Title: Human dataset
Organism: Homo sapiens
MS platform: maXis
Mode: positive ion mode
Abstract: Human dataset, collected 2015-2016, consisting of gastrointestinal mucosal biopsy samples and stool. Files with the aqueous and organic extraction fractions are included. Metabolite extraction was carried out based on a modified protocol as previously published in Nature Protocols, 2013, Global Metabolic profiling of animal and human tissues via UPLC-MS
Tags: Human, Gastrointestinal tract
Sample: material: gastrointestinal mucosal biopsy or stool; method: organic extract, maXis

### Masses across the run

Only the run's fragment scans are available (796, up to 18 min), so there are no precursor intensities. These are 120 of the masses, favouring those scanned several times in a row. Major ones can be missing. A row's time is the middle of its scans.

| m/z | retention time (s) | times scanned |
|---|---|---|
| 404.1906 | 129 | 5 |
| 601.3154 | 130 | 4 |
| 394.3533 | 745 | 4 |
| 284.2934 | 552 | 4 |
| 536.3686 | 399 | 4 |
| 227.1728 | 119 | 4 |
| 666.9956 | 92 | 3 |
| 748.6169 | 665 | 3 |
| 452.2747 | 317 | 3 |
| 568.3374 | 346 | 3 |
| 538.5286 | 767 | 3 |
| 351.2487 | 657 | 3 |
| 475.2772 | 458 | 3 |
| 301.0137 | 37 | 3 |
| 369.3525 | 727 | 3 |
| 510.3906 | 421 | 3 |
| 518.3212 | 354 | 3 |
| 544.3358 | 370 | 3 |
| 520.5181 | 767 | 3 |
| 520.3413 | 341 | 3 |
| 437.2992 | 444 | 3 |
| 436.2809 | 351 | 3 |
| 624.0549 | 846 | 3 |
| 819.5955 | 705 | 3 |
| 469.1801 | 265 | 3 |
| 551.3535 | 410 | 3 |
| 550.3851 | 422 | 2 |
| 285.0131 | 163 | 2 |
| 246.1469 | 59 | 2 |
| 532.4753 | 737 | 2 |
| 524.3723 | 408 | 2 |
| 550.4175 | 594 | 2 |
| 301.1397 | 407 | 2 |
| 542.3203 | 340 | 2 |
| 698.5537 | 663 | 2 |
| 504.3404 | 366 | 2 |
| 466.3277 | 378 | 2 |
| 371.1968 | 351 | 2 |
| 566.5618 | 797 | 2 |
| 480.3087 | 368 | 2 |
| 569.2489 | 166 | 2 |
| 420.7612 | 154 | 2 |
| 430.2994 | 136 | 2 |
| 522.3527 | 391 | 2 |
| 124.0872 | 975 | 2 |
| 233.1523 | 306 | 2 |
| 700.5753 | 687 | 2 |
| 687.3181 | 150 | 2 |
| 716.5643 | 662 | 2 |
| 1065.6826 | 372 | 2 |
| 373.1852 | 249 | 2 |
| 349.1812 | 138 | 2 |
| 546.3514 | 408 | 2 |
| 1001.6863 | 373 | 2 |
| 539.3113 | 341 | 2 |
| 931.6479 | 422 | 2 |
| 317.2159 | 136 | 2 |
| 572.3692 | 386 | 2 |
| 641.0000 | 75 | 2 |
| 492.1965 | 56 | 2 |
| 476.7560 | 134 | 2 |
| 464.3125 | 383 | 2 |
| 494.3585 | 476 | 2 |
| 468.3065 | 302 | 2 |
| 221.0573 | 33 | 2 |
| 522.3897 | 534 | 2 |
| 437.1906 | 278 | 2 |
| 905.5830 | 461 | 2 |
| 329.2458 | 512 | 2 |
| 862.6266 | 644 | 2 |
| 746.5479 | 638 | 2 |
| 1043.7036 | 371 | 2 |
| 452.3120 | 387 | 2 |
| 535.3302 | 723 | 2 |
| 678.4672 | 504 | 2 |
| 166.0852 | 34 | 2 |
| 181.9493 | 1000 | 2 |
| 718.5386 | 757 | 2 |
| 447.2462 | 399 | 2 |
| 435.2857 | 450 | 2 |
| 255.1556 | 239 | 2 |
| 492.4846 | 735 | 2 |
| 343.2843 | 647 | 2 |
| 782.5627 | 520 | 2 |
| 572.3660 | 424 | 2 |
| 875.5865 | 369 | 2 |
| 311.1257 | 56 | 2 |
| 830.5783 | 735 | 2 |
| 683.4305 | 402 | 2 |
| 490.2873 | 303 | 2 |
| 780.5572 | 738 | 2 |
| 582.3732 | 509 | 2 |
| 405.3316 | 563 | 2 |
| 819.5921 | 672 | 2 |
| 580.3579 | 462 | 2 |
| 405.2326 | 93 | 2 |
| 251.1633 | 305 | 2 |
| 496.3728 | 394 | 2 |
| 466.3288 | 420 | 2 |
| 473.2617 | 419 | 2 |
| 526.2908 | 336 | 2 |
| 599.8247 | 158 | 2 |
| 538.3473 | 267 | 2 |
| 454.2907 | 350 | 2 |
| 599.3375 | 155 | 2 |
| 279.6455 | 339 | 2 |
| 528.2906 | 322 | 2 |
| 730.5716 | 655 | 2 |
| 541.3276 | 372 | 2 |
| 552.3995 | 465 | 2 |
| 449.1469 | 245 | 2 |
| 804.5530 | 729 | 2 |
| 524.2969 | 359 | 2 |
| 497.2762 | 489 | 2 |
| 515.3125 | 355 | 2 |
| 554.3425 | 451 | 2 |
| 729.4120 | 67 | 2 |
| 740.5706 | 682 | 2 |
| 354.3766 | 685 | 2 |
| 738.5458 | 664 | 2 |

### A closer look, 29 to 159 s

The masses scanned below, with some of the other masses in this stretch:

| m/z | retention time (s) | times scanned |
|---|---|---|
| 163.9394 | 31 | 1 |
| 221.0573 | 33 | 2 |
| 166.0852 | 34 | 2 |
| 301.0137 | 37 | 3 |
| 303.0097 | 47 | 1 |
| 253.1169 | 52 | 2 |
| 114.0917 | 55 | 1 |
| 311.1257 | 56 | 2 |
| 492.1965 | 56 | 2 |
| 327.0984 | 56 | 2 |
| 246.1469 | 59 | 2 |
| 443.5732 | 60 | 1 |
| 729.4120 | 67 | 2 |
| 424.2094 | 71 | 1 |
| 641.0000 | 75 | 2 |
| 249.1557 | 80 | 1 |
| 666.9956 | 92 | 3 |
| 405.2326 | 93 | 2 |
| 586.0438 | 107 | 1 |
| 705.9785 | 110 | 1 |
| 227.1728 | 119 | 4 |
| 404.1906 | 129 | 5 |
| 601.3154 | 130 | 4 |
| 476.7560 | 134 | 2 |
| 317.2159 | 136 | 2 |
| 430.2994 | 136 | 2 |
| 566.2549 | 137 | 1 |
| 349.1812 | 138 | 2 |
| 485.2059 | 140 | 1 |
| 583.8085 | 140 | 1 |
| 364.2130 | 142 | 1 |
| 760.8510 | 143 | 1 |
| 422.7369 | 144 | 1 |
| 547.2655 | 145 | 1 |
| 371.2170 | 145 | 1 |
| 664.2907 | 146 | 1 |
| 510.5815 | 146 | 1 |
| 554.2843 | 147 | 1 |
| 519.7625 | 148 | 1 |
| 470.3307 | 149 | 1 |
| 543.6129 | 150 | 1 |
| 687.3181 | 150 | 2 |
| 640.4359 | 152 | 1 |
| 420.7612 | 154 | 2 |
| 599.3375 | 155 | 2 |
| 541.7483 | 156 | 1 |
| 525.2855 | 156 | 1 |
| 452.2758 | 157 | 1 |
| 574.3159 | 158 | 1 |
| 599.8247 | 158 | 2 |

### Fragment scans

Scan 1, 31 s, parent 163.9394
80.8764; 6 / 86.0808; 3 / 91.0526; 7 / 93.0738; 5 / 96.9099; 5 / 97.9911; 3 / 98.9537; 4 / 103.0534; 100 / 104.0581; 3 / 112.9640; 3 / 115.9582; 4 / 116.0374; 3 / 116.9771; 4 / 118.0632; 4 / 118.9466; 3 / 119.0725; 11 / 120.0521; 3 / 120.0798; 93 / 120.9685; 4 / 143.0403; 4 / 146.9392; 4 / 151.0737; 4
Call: Unassigned.

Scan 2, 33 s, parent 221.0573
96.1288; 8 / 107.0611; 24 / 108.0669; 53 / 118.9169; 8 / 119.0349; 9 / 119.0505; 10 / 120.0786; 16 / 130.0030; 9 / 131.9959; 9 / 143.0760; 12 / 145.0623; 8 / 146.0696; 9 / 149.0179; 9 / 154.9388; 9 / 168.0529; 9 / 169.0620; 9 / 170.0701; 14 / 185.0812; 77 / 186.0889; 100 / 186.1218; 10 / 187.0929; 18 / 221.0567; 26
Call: Ion C10H10ClN4+, likely [M+H]+ of C10H9ClN4; structure open. A better scan would help confirm this.
Assigned peaks:
  221.0567 C10H10ClN4+ (precursor)
  186.0889 C10H10N4+•
  185.0812 C10H9N4+
  170.0701 C10H8N3+
  146.0696 C8H8N3+
  119.0349 C5H3N4+
  108.0669 C6H8N2+•

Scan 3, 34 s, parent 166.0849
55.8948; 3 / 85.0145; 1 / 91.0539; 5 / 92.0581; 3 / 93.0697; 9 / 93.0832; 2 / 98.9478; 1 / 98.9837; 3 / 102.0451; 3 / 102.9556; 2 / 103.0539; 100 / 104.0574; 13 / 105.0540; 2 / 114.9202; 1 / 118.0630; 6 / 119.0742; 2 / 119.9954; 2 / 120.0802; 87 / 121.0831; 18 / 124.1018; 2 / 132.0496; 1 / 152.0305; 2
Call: Ion C9H12NO2+, likely [M+H]+ of C9H11NO2; structure open. A better scan would help confirm this.
Assigned peaks:
  120.0802 C8H10N+
  103.0539 C8H7+
  93.0697 C7H9+
  91.0539 C7H7+

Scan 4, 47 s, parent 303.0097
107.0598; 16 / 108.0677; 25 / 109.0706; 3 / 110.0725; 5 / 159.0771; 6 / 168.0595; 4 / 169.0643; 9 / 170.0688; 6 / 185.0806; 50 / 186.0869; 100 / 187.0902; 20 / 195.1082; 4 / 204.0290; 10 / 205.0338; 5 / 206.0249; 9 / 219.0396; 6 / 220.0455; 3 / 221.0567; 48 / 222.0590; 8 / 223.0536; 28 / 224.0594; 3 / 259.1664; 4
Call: Losses from the precursor: SO3 to 223.0536.

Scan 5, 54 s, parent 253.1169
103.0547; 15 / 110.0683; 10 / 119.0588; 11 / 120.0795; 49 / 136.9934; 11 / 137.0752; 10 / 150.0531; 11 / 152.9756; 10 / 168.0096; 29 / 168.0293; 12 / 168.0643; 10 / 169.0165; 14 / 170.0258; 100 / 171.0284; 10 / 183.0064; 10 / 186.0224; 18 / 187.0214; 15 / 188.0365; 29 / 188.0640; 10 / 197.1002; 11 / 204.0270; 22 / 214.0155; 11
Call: Best ion formula, uncertain: C12H17N2O4+. A better scan would help confirm this. Much of the strong signal is not assigned to this ion.

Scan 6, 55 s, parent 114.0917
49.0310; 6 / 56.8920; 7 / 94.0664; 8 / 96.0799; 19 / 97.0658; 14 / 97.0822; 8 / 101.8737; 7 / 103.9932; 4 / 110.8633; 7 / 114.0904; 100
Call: Composition C6H12NO+; not identified further. A better scan would help confirm this.

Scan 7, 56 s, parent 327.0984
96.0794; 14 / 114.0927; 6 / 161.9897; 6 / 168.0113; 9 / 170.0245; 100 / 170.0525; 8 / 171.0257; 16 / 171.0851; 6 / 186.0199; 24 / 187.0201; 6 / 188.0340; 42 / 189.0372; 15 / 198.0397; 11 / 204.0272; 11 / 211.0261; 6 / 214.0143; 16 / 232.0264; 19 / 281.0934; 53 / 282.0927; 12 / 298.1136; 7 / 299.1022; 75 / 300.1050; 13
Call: Losses from the precursor: CO to 299.1022, CH2O2 to 281.0934.

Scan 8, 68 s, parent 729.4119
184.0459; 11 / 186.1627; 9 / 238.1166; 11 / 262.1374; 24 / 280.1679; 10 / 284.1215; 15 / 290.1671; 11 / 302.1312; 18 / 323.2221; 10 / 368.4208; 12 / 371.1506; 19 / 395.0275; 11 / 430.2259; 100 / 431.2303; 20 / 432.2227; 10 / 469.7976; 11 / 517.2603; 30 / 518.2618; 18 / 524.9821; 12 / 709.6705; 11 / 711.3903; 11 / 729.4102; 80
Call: Ion C32H57N8O11+, likely [M+H]+ of C32H56N8O11; structure open. A better scan would help confirm this.
Assigned peaks:
  729.4102 C32H57N8O11+ (precursor)
  280.1679 C19H22NO+
  238.1166 C11H16N3O3+
  184.0459 C5H6N5O3+

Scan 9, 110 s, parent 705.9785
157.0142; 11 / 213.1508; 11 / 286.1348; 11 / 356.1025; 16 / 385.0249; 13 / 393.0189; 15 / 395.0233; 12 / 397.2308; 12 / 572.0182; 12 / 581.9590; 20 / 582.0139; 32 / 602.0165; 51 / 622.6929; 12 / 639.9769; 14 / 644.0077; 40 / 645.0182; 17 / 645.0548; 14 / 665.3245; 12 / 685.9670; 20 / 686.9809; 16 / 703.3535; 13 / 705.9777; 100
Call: Level 4: C19H22FNO20S2 | [M+K]+.
Assigned peaks:
  705.9777 C19H22FKNO20S2+ (precursor)
  686.9809 C19H22KNO20S2+•
  685.9670 C19H21KNO20S2+
  644.0077 C19H22FKO19S+•
  602.0165 C17H22FKNO17S+

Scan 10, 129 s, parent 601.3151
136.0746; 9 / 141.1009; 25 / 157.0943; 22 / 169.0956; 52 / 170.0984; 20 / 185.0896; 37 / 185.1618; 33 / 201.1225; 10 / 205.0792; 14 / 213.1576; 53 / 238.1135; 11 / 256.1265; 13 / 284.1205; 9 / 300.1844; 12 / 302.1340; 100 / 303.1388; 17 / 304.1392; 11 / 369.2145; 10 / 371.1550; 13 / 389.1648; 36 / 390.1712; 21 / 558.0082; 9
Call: Ion C26H45N6O10+, likely [M+H]+ of C26H44N6O10; structure open. Likely class: Polypeptides.
Assigned peaks:
  389.1648 C15H25N4O8+
  371.1550 C15H23N4O7+
  369.2145 C19H31NO6+•
  302.1340 C12H20N3O6+
  300.1844 C9H26N5O6+
  238.1135 C6H16N5O5+
  201.1225 C9H17N2O3+
  185.0896 C6H11N5O2+•
  169.0956 C8H13N2O2+
  141.1009 C7H13N2O+
  136.0746 C8H10NO+

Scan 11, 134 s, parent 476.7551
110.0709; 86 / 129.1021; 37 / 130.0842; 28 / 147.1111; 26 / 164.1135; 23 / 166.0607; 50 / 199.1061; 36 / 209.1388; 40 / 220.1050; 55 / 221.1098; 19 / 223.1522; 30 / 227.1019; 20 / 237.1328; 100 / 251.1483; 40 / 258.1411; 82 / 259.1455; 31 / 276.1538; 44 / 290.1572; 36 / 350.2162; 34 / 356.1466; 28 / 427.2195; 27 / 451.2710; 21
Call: Small ions: 147.1111 C6H15N2O2+, 129.1021 C6H13N2O+.

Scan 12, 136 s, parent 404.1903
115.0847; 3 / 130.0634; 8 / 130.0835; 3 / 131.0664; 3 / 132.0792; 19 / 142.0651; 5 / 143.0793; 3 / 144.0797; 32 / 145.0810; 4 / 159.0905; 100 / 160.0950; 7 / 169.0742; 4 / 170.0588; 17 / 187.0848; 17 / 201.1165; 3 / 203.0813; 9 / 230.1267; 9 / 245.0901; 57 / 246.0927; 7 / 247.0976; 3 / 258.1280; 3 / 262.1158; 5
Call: Ion C19H26N5O5+, likely [M+H]+ of C19H25N5O5; structure open. Likely class: Polypeptides.
Ranked candidates for C19H25N5O5 [M+H]+:
  CC(N)C(=O)NC(C)C(=O)NC(Cc1c[nH]c2ccccc12)C(=O)NCC(=O)O (in silico): 22%
  something else: 78%
Assigned peaks:
  262.1158 C13H16N3O3+
  245.0901 C13H13N2O3+
  230.1267 C13H16N3O+
  203.0813 C11H11N2O2+
  187.0848 C11H11N2O+
  170.0588 C11H8NO+
  159.0905 C10H11N2+
  144.0797 C10H10N+
  142.0651 C10H8N+
  132.0792 C9H10N+

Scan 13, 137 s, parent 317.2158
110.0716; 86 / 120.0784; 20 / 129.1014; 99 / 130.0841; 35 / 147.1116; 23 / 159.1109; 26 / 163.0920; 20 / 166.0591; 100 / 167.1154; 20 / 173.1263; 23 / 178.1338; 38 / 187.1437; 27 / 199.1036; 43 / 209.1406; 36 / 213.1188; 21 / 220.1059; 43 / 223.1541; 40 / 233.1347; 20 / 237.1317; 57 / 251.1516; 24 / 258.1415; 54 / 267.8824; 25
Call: Losses from the precursor: C3H9N to 258.1415. Small ions: 147.1116 C6H15N2O2+.

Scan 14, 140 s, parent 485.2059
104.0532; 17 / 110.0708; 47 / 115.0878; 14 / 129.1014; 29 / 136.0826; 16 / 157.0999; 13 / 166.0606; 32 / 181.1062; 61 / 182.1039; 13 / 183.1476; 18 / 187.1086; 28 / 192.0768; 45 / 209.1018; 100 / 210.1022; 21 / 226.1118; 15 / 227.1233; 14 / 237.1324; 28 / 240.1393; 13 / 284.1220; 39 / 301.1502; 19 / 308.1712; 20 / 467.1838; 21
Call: Small ions: 157.0999 C12H13+.

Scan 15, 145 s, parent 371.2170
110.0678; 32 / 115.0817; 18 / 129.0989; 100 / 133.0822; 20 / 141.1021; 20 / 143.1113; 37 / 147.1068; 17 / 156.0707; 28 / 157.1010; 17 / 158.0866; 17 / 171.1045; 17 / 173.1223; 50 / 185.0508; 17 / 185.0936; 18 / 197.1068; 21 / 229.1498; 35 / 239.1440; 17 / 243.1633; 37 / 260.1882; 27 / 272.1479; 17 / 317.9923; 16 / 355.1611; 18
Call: Small ions: 157.1010 C12H13+, 141.1021 C7H13N2O+.

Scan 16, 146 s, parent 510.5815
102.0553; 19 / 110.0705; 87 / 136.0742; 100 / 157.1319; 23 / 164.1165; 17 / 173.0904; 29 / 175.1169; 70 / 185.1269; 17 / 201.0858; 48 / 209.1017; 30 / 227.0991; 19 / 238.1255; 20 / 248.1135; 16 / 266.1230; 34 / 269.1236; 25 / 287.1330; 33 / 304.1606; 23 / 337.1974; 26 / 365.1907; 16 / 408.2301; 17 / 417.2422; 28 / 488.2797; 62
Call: Small ions: 110.0705 C5H8N3+, 102.0553 C4H8NO2+. Possible markers: 110.0705 (histidine immonium).

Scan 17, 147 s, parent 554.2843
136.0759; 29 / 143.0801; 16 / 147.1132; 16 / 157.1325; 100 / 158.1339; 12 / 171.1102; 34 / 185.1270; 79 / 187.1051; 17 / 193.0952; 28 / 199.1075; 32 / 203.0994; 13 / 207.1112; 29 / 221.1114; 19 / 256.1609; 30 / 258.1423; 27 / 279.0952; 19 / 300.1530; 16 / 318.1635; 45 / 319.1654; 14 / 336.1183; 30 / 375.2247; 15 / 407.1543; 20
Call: Small ions: 143.0801 C6H11N2O2+, 136.0759 C8H10NO+. Possible markers: 136.0759 (tyrosine immonium).

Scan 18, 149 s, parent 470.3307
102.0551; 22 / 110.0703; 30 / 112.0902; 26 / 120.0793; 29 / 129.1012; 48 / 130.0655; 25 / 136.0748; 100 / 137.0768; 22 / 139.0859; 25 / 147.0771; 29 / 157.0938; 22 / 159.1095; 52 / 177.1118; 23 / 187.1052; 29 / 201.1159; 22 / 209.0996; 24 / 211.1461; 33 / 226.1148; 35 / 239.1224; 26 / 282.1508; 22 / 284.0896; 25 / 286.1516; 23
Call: Small ions: 130.0655 C9H8N+, 110.0703 C5H8N3+, 102.0551 C4H8NO2+. Possible markers: 130.0655 (indole methylene), 110.0703 (histidine immonium).

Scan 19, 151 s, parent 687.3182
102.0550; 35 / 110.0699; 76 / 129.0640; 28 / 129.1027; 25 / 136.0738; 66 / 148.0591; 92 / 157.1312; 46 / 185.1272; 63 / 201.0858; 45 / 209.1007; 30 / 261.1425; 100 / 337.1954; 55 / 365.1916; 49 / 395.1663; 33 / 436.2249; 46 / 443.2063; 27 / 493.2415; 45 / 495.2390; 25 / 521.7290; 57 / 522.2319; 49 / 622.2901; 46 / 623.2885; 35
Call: Ion C36H41F2N8O4+; neutral C36H40F2N8O4, RDBE 20; structure open.
Assigned peaks:
  148.0591 C5H10NO4+
  129.1027 C6H13N2O+
  110.0699 C5H8N3+
  102.0550 C4H8NO2+

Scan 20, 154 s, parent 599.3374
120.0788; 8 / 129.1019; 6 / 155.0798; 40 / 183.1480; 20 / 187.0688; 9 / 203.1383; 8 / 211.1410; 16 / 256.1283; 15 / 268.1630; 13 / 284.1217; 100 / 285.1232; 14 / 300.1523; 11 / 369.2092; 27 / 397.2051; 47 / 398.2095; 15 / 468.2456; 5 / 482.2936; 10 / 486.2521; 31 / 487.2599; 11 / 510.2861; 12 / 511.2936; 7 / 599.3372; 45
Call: Ion C27H47N6O9+, likely [M+H]+ of C27H46N6O9; structure open.
Assigned peaks:
  599.3372 C27H47N6O9+ (precursor)
  487.2599 C23H39N2O9+
  486.2521 C21H36N5O8+
  482.2936 C23H40N5O6+
  397.2051 C18H29N4O6+
  284.1217 C12H18N3O5+
  256.1283 C11H18N3O4+
  211.1410 C9H17N5O+•
  203.1383 C9H19N2O3+
  183.1480 C10H19N2O+
  129.1019 C6H13N2O+

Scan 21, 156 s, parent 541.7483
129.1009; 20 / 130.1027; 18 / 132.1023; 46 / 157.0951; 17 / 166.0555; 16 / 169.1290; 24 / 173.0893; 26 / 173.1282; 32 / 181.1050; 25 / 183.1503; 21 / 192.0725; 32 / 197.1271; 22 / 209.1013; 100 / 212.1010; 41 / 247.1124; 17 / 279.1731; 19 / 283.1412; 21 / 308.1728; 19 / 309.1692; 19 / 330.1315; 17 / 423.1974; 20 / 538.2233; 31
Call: Small ions: 132.1023 C6H14NO2+.

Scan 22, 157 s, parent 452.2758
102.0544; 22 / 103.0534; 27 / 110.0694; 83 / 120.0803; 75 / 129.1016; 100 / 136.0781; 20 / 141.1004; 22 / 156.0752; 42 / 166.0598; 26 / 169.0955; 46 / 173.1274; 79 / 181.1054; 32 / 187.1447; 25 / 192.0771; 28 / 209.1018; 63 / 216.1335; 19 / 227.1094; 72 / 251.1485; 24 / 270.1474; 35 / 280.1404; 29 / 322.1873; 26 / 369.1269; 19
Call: Best ion formula, uncertain: C21H43NO7P+. The call may need more than this one scan. Much of the strong signal is not assigned to this ion.

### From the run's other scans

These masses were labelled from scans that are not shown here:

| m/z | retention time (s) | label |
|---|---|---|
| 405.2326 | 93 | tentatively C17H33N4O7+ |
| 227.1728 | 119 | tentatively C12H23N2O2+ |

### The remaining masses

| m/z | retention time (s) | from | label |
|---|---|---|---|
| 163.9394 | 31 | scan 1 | unassigned |
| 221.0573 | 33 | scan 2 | probably C10H9ClN4 [M+H]+ |
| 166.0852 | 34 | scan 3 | probably C9H11NO2 [M+H]+ |
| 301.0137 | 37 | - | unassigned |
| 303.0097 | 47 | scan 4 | unassigned |
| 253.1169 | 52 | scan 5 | tentatively C12H17N2O4+ (the spectrum may be mixed) |
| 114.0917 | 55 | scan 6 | probably C6H12NO+ |
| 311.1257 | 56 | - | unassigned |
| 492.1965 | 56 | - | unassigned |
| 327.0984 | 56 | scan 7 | unassigned |
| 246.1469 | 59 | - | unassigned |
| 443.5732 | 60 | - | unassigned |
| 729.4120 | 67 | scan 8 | probably C32H56N8O11 [M+H]+ |
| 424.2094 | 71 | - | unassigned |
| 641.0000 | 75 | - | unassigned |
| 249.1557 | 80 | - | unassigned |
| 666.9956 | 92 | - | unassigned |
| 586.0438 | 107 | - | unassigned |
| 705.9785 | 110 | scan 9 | probably C19H22FNO20S2 [M+K]+ |
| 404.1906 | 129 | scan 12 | probably C19H25N5O5 [M+H]+ |
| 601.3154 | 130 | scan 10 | probably C26H44N6O10 [M+H]+ |
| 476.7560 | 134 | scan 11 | unassigned |
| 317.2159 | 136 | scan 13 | unassigned |
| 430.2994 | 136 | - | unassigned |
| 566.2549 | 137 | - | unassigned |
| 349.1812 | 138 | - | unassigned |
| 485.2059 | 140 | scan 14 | unassigned |
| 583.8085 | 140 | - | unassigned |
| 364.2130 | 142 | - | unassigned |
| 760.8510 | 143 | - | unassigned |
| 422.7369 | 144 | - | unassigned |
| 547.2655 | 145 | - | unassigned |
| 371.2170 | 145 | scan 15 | unassigned |
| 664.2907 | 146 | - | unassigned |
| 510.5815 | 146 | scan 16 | unassigned |
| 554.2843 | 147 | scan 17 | unassigned |
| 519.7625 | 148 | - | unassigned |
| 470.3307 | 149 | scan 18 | unassigned |
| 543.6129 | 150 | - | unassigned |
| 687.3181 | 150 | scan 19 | C36H41F2N8O4+ |
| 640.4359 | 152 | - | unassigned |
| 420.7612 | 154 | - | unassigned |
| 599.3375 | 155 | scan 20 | probably C27H46N6O9 [M+H]+ |
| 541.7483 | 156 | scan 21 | unassigned |
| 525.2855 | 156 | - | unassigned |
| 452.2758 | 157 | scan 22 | tentatively C21H43NO7P+ (the spectrum may be mixed) |
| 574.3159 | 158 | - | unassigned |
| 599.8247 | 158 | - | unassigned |